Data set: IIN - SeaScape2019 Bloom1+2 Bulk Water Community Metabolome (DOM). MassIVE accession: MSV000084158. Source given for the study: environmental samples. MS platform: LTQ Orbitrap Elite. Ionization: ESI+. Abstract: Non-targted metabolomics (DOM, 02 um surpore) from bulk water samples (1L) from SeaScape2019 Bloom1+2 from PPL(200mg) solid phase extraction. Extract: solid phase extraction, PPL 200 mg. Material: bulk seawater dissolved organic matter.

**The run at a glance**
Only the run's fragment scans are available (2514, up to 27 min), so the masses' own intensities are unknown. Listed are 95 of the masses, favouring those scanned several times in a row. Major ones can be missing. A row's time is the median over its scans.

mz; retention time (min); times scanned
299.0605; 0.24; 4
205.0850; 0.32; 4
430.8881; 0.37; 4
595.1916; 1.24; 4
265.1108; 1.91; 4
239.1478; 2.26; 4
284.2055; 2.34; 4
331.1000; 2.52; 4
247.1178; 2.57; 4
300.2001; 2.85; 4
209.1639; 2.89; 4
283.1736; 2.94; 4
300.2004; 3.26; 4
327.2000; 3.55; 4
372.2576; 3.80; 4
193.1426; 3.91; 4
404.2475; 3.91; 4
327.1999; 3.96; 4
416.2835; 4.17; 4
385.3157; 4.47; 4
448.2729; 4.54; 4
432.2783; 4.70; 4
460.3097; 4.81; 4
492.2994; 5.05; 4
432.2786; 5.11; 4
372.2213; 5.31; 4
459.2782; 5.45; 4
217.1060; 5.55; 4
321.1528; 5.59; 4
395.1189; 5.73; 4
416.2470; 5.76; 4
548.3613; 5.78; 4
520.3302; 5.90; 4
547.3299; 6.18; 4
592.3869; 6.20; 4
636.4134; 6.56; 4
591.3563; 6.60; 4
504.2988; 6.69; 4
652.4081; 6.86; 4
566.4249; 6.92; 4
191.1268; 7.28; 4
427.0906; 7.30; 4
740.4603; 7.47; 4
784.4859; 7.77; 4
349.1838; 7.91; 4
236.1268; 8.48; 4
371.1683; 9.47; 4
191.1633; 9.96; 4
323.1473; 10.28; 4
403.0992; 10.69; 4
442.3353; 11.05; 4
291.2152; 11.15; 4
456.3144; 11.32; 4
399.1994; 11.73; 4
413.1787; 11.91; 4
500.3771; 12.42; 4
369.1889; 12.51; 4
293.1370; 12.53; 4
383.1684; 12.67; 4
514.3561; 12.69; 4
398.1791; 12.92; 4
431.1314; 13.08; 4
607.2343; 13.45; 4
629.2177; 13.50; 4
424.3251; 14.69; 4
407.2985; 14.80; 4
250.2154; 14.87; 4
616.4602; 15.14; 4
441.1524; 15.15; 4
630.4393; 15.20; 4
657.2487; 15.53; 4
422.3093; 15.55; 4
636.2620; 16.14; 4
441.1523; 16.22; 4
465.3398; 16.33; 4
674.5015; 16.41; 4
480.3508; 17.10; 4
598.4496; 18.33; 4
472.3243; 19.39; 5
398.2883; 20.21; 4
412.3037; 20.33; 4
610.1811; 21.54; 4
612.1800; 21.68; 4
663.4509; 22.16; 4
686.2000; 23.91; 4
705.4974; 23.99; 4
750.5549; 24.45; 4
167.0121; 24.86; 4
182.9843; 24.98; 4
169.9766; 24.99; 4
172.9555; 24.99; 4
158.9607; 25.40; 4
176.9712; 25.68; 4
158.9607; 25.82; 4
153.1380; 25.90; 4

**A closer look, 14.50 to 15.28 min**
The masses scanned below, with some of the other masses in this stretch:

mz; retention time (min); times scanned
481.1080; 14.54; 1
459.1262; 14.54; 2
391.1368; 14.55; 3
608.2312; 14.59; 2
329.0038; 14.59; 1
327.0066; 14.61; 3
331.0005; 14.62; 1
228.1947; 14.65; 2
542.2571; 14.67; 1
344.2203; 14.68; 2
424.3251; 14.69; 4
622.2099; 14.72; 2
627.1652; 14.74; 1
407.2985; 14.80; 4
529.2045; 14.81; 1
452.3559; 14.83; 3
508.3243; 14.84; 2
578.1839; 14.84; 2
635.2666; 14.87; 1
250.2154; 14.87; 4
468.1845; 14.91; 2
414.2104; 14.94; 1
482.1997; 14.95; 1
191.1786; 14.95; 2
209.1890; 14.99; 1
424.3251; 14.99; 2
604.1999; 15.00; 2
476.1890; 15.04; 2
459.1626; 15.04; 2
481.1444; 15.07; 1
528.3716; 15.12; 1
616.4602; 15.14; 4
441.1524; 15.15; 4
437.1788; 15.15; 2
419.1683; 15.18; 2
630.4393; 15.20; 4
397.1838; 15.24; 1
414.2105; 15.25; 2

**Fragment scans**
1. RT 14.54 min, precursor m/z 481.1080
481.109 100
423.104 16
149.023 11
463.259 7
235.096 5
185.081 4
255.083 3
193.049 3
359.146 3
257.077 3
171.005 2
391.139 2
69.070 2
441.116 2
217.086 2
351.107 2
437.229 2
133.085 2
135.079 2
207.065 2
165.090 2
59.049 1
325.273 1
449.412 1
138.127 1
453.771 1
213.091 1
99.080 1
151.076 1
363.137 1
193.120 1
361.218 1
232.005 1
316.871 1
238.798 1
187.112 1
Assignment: Best ion formula, uncertain: C23H22NaO10+. Another ion of the same compound would help confirm this.
Assigned peaks: 59.049 = C3H7O+; 69.070 = C5H9+; 99.080 = C6H11O+; 133.085 = C6H13O3+; 135.079 = C9H11O+; 149.023 = C8H5O3+; 151.076 = C9H11O2+; 165.090 = C10H13O2+; 185.081 = C9H13O4+; 187.112 = C13H15O+; 193.049 = C10H9O4+; 207.065 = C11H11O4+; 213.091 = C14H13O2+; 217.086 = C13H13O3+; 235.096 = C13H15O4+; 351.107 = C17H19O8+; 423.104 = C21H20NaO8+; 481.109 = precursor

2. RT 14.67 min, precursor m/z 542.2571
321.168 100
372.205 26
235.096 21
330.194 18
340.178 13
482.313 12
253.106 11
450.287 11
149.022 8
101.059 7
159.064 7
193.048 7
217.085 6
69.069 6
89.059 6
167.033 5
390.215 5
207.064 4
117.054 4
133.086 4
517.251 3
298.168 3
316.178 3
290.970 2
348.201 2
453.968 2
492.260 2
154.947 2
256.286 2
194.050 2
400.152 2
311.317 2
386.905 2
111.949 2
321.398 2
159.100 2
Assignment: Best ion formula, uncertain: C26H40NO11+. Another ion of the same compound would help confirm this.
Assigned peaks: 69.069 = C5H9+; 89.059 = C4H9O2+; 101.059 = C5H9O2+; 149.022 = C8H5O3+; 159.064 = C7H11O4+; 167.033 = C8H7O4+; 217.085 = C13H13O3+; 235.096 = C13H15O4+; 253.106 = C13H17O5+; 321.168 = C18H25O5+

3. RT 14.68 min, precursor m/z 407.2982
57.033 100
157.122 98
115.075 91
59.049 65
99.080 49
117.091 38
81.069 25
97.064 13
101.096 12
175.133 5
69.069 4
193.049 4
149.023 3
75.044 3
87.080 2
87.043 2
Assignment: Tentatively C=CCOCC(C)OCC(C)OCC(C)OCC(C)OCC(C)OCC(C)O (C21H42O7, [M+H]+).
Chance of each structure for C21H42O7 [M+H]+: C=CCOCC(C)OCC(C)OCC(C)OCC(C)OCC(C)OCC(C)O: 55%; none of these: 45%
Assigned peaks: 57.033 = C3H5O+; 59.049 = C3H7O+; 69.069 = C5H9+; 81.069 = C6H9+; 97.064 = C6H9O+; 99.080 = C6H11O+; 101.096 = C6H13O+; 115.075 = C6H11O2+; 117.091 = C6H13O2+; 157.122 = C9H17O2+; 175.133 = C9H19O3+

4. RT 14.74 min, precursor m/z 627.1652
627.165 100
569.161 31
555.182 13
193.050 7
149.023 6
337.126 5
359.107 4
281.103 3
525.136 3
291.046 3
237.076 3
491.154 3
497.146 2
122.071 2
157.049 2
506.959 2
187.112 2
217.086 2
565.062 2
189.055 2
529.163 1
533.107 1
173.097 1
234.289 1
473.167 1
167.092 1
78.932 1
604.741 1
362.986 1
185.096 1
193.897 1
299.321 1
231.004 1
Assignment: Best ion formula, uncertain: C29H32NaO14+.
Assigned peaks: 149.023 = C8H5O3+; 157.049 = C7H9O4+; 187.112 = C13H15O+; 189.055 = C11H9O3+; 193.050 = C10H9O4+; 217.086 = C13H13O3+; 291.046 = C12H12NaO7+; 337.126 = C15H22NaO7+; 359.107 = C26H15O2+; 491.154 = C24H27O11+; 555.182 = C27H32NaO11+; 569.161 = C27H30NaO12+; 627.165 = precursor

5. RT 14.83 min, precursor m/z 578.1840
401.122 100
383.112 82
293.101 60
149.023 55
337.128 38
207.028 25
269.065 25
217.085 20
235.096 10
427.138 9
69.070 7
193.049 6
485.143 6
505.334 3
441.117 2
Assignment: The ion is C27H32NO13+.
Assigned peaks: 69.070 = C5H9+; 149.023 = C8H5O3+; 193.049 = C10H9O4+; 207.028 = C10H7O5+; 217.085 = C13H13O3+; 235.096 = C13H15O4+; 269.065 = C12H13O7+; 293.101 = C15H17O6+; 337.128 = C17H21O7+; 383.112 = C21H19O7+; 401.122 = C21H21O8+; 427.138 = C23H23O8+; 485.143 = C25H25O10+

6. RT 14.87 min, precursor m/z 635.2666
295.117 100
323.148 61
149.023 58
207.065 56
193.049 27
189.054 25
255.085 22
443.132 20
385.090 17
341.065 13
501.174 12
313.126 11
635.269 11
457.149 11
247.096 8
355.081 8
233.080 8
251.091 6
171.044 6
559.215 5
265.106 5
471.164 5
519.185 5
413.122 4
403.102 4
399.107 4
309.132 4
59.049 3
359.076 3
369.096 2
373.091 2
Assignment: Best ion formula, uncertain: C32H43O13+. Another ion of the same compound would help confirm this.
Assigned peaks: 149.023 = C8H5O3+; 171.044 = C11H7O2+; 189.054 = C11H9O3+; 193.049 = C10H9O4+; 207.065 = C11H11O4+; 233.080 = C13H13O4+; 247.096 = C14H15O4+; 251.091 = C13H15O5+; 255.085 = C12H15O6+; 265.106 = C14H17O5+; 295.117 = C15H19O6+; 323.148 = C17H23O6+; 341.065 = C18H13O7+; 355.081 = C19H15O7+; 385.090 = C20H17O8+; 399.107 = C21H19O8+; 403.102 = C20H19O9+; 413.122 = C22H21O8+; 443.132 = C23H23O9+; 457.149 = C24H25O9+; 471.164 = C25H27O9+; 501.174 = C26H29O10+; 519.185 = C26H31O11+; 559.215 = C29H35O11+; 635.269 = precursor

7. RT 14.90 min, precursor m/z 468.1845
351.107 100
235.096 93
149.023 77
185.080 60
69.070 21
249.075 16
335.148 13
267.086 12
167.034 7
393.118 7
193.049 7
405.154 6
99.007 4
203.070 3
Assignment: Likely formula C22H26O10 ([M+NH4]+, ion C22H30NO10+). Likely class: Carboxylic acids and derivatives.
Assigned peaks: 69.070 = C5H9+; 149.023 = C8H5O3+; 167.034 = C8H7O4+; 185.080 = C9H13O4+; 193.049 = C10H9O4+; 235.096 = C13H15O4+; 249.075 = C13H13O5+; 267.086 = C13H15O6+; 335.148 = C18H23O6+; 351.107 = C17H19O8+; 393.118 = C19H21O9+; 405.154 = C21H25O8+

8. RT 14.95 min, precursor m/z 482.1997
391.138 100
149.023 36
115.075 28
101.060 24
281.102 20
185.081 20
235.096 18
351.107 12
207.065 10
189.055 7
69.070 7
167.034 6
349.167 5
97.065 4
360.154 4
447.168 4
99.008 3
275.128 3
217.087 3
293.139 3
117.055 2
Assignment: Losses from the precursor: C3H9NO2 to 391.138. Low-mass fragments fit 115.075 C6H11O2+, 101.060 C5H9O2+, 69.070 C5H9+. Formula: undetermined. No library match.

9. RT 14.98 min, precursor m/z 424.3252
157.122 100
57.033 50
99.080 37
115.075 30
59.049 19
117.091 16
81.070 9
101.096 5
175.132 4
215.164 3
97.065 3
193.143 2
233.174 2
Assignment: Tentatively C=CCOCC(C)OCC(C)OCC(C)OCC(C)OCC(C)OCC(C)O (C21H42O7, [M+NH4]+). Likely class: Organooxygen compounds.
Chance of each structure for C21H42O7 [M+NH4]+: C=CCOCC(C)OCC(C)OCC(C)OCC(C)OCC(C)OCC(C)O: 62%; C=CCOC(C)COC(C)COC(C)COC(C)COC(C)COC(C)CO (in silico): 3%; none of these: 35%
Assigned peaks: 57.033 = C3H5O+; 59.049 = C3H7O+; 81.070 = C6H9+; 99.080 = C6H11O+; 101.096 = C6H13O+; 115.075 = C6H11O2+; 117.091 = C6H13O2+; 157.122 = C9H17O2+; 175.132 = C9H19O3+

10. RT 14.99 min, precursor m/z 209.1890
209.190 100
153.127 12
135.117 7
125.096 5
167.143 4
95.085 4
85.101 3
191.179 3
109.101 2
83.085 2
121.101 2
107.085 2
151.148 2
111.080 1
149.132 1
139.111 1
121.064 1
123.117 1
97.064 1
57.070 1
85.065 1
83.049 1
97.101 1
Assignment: The ion is C14H25O+.
Assigned peaks: 57.070 = C4H9+; 83.049 = C5H7O+; 83.085 = C6H11+; 85.065 = C5H9O+; 85.101 = C6H13+; 95.085 = C7H11+; 97.064 = C6H9O+; 97.101 = C7H13+; 107.085 = C8H11+; 109.101 = C8H13+; 111.080 = C7H11O+; 121.101 = C9H13+; 123.117 = C9H15+; 125.096 = C8H13O+; 135.117 = C10H15+; 139.111 = C9H15O+; 149.132 = C11H17+; 151.148 = C11H19+; 153.127 = C10H17O+; 167.143 = C11H19O+; 191.179 = C14H23+; 209.190 = precursor

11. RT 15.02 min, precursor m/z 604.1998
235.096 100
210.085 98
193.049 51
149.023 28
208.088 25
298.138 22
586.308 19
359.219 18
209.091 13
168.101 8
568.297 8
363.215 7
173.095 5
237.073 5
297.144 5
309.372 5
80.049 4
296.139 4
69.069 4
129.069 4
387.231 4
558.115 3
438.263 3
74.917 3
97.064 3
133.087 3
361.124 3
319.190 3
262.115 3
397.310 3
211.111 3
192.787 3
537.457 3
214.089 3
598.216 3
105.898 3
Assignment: Likely formula C29H30O13 ([M+NH4]+, ion C29H34NO13+). Another ion of the same compound would help confirm this.
Assigned peaks: 69.069 = C5H9+; 149.023 = C8H5O3+; 168.101 = C9H14NO2+; 173.095 = C12H13O+; 193.049 = C10H9O4+; 208.088 = C15H12O+•; 235.096 = C13H15O4+

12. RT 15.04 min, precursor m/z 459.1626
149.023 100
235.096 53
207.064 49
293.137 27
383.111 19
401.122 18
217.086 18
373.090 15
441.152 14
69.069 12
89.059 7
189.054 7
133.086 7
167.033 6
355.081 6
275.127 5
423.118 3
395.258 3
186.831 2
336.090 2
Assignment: Likely formula C24H26O9 ([M+H]+, ion C24H27O9+).
Assigned peaks: 69.069 = C5H9+; 89.059 = C4H9O2+; 133.086 = C6H13O3+; 149.023 = C8H5O3+; 167.033 = C8H7O4+; 189.054 = C11H9O3+; 207.064 = C11H11O4+; 217.086 = C13H13O3+; 235.096 = C13H15O4+; 275.127 = C16H19O4+; 293.137 = C16H21O5+; 355.081 = C19H15O7+; 373.090 = C19H17O8+; 383.111 = C21H19O7+; 401.122 = C21H21O8+

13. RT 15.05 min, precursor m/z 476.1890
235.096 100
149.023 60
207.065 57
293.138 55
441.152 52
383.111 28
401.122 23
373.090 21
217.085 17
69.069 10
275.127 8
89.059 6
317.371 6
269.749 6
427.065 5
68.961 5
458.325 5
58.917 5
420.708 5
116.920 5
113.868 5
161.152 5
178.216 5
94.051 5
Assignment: Elutes with scan 12, and the two masses fit one molecule, C24H26O9, as [M+H]+ there and [M+NH4]+ here. So this ion is probably C24H30NO9+.
Assigned peaks: 69.069 = C5H9+; 89.059 = C4H9O2+; 149.023 = C8H5O3+; 207.065 = C11H11O4+; 217.085 = C13H13O3+; 235.096 = C13H15O4+; 275.127 = C16H19O4+; 293.138 = C16H21O5+; 373.090 = C19H17O8+; 383.111 = C21H19O7+; 401.122 = C21H21O8+

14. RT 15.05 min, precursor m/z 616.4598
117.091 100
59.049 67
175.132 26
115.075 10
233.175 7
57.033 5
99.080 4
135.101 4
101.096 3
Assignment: [M+NH4]+ of C30H62O11, probably PPG (10), CC(O)COC(C)COC(C)COC(C)COC(C)COC(C)COC(C)COC(C)COC(C)COC(C)CO. Likely class: Organooxygen compounds.
Chance of each structure for C30H62O11 [M+NH4]+: PPG (10), CC(O)COC(C)COC(C)COC(C)COC(C)COC(C)COC(C)COC(C)COC(C)COC(C)CO: 81%; CC(O)COC(C)COC(C)COC(C)COC(C)COCC(C)OCC(C)OCC(C)OCC(C)OCC(C)O: 6%; none of these: 13%
Assigned peaks: 57.033 = C3H5O+; 59.049 = C3H7O+; 99.080 = C6H11O+; 115.075 = C6H11O2+; 117.091 = C6H13O2+; 175.132 = C9H19O3+; 233.175 = C12H25O4+

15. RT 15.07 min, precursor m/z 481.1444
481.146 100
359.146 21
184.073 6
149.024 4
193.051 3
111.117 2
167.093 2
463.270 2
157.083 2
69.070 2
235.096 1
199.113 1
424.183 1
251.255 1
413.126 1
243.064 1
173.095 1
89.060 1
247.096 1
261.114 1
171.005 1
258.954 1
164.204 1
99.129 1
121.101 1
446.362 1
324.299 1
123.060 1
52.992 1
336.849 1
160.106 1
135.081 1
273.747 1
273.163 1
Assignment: Elutes with scan 12, and together they fit one molecule, C24H26O9, as [M+H]+ there and [M+Na]+ here. That would make the ion C24H26NaO9+.

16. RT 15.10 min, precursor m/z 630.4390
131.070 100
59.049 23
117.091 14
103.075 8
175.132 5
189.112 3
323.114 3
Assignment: Likely formula C30H60O12 ([M+NH4]+, ion C30H64NO12+).
Chance of each structure for C30H60O12 [M+NH4]+: CC(O)COC(C)COC(C)COC(C)COC(C)COC(C)COC(C)COC(C)COC(C)COC(C)C(=O)O (in silico): 11%; CC(O)COC(C)COC(C)COC(C)COC(C)COC(C)COC(C)COC(C)COC(C)COCCC(=O)O: 4%; none of these: 85%
Assigned peaks: 59.049 = C3H7O+; 103.075 = C5H11O2+; 117.091 = C6H13O2+; 131.070 = C6H11O3+; 175.132 = C9H19O3+

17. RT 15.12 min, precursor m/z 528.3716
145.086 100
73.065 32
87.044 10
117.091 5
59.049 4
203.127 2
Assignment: Likely formula C25H50O10 ([M+NH4]+, ion C25H54NO10+).
Assigned peaks: 73.065 = C4H9O+; 87.044 = C4H7O2+; 117.091 = C6H13O2+; 145.086 = C7H13O3+

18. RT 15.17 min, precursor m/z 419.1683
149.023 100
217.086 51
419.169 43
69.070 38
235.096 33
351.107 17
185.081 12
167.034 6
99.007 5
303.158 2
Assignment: Best ion formula, uncertain: C22H27O8+.
Assigned peaks: 69.070 = C5H9+; 99.007 = C4H3O3+; 149.023 = C8H5O3+; 167.034 = C8H7O4+; 185.081 = C9H13O4+; 217.086 = C13H13O3+; 235.096 = C13H15O4+; 351.107 = C17H19O8+; 419.169 = precursor

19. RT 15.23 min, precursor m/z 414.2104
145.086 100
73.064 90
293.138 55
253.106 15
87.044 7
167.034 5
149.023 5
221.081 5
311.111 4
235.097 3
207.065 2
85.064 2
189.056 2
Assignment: Likely formula C20H28O8 ([M+NH4]+, ion C20H32NO8+).
Assigned peaks: 73.064 = C4H9O+; 87.044 = C4H7O2+; 145.086 = C7H13O3+; 149.023 = C8H5O3+; 167.034 = C8H7O4+; 221.081 = C12H13O4+; 253.106 = C13H17O5+; 293.138 = C16H21O5+

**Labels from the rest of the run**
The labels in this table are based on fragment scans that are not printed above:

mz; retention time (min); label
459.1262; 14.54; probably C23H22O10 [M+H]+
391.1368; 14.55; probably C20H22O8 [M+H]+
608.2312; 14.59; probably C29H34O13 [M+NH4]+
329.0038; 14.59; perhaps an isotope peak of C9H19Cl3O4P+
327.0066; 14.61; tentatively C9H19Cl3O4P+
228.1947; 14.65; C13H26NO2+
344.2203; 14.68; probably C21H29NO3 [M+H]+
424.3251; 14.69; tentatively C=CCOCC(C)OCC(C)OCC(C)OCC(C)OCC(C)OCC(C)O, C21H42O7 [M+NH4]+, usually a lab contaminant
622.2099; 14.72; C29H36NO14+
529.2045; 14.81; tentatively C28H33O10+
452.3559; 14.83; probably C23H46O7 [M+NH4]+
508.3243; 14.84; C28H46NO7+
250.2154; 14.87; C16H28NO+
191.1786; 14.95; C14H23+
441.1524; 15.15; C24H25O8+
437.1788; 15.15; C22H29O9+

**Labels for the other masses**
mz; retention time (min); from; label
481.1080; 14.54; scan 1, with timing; probably [M+Na]+ of the molecule that gives 459.1262 (C23H22O10)
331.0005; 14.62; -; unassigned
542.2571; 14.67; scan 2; tentatively C26H40NO11+
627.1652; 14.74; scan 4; tentatively C29H32NaO14+
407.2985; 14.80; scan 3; tentatively C=CCOCC(C)OCC(C)OCC(C)OCC(C)OCC(C)OCC(C)O, C21H42O7 [M+H]+, usually a lab contaminant
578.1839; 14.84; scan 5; C27H32NO13+
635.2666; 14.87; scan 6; tentatively C32H43O13+
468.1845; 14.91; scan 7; probably C22H26O10 [M+NH4]+
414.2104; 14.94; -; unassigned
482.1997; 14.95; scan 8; unassigned
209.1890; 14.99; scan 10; C14H25O+
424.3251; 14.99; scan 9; tentatively C=CCOCC(C)OCC(C)OCC(C)OCC(C)OCC(C)OCC(C)O, C21H42O7 [M+NH4]+, usually a lab contaminant
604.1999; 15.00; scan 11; probably C29H30O13 [M+NH4]+
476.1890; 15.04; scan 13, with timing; probably [M+NH4]+ of the molecule that gives 459.1626 (C24H26O9)
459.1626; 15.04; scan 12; probably C24H26O9 [M+H]+
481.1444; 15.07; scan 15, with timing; probably [M+Na]+ of the molecule that gives 459.1626 (C24H26O9)
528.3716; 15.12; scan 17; probably C25H50O10 [M+NH4]+
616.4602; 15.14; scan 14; likely PPG (10), C30H62O11 [M+NH4]+, usually a lab contaminant
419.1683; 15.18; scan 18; tentatively C22H27O8+
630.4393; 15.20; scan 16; probably C30H60O12 [M+NH4]+
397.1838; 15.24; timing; probably [M+H]+ of the molecule that gives 414.2105 (C20H28O8)
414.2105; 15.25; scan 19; probably C20H28O8 [M+NH4]+

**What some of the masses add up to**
- At 14.54 min, 2 masses probably come from one molecule, C23H22O10: 459.1262 [M+H]+ and 481.1080 [M+Na]+.
- At 15.04 min, 3 masses probably come from one molecule, C24H26O9: 459.1626 [M+H]+, 481.1444 [M+Na]+ and 476.1890 [M+NH4]+.
- At 15.25 min, 2 masses probably come from one molecule, C20H28O8: 414.2105 [M+NH4]+ and 397.1838 [M+H]+.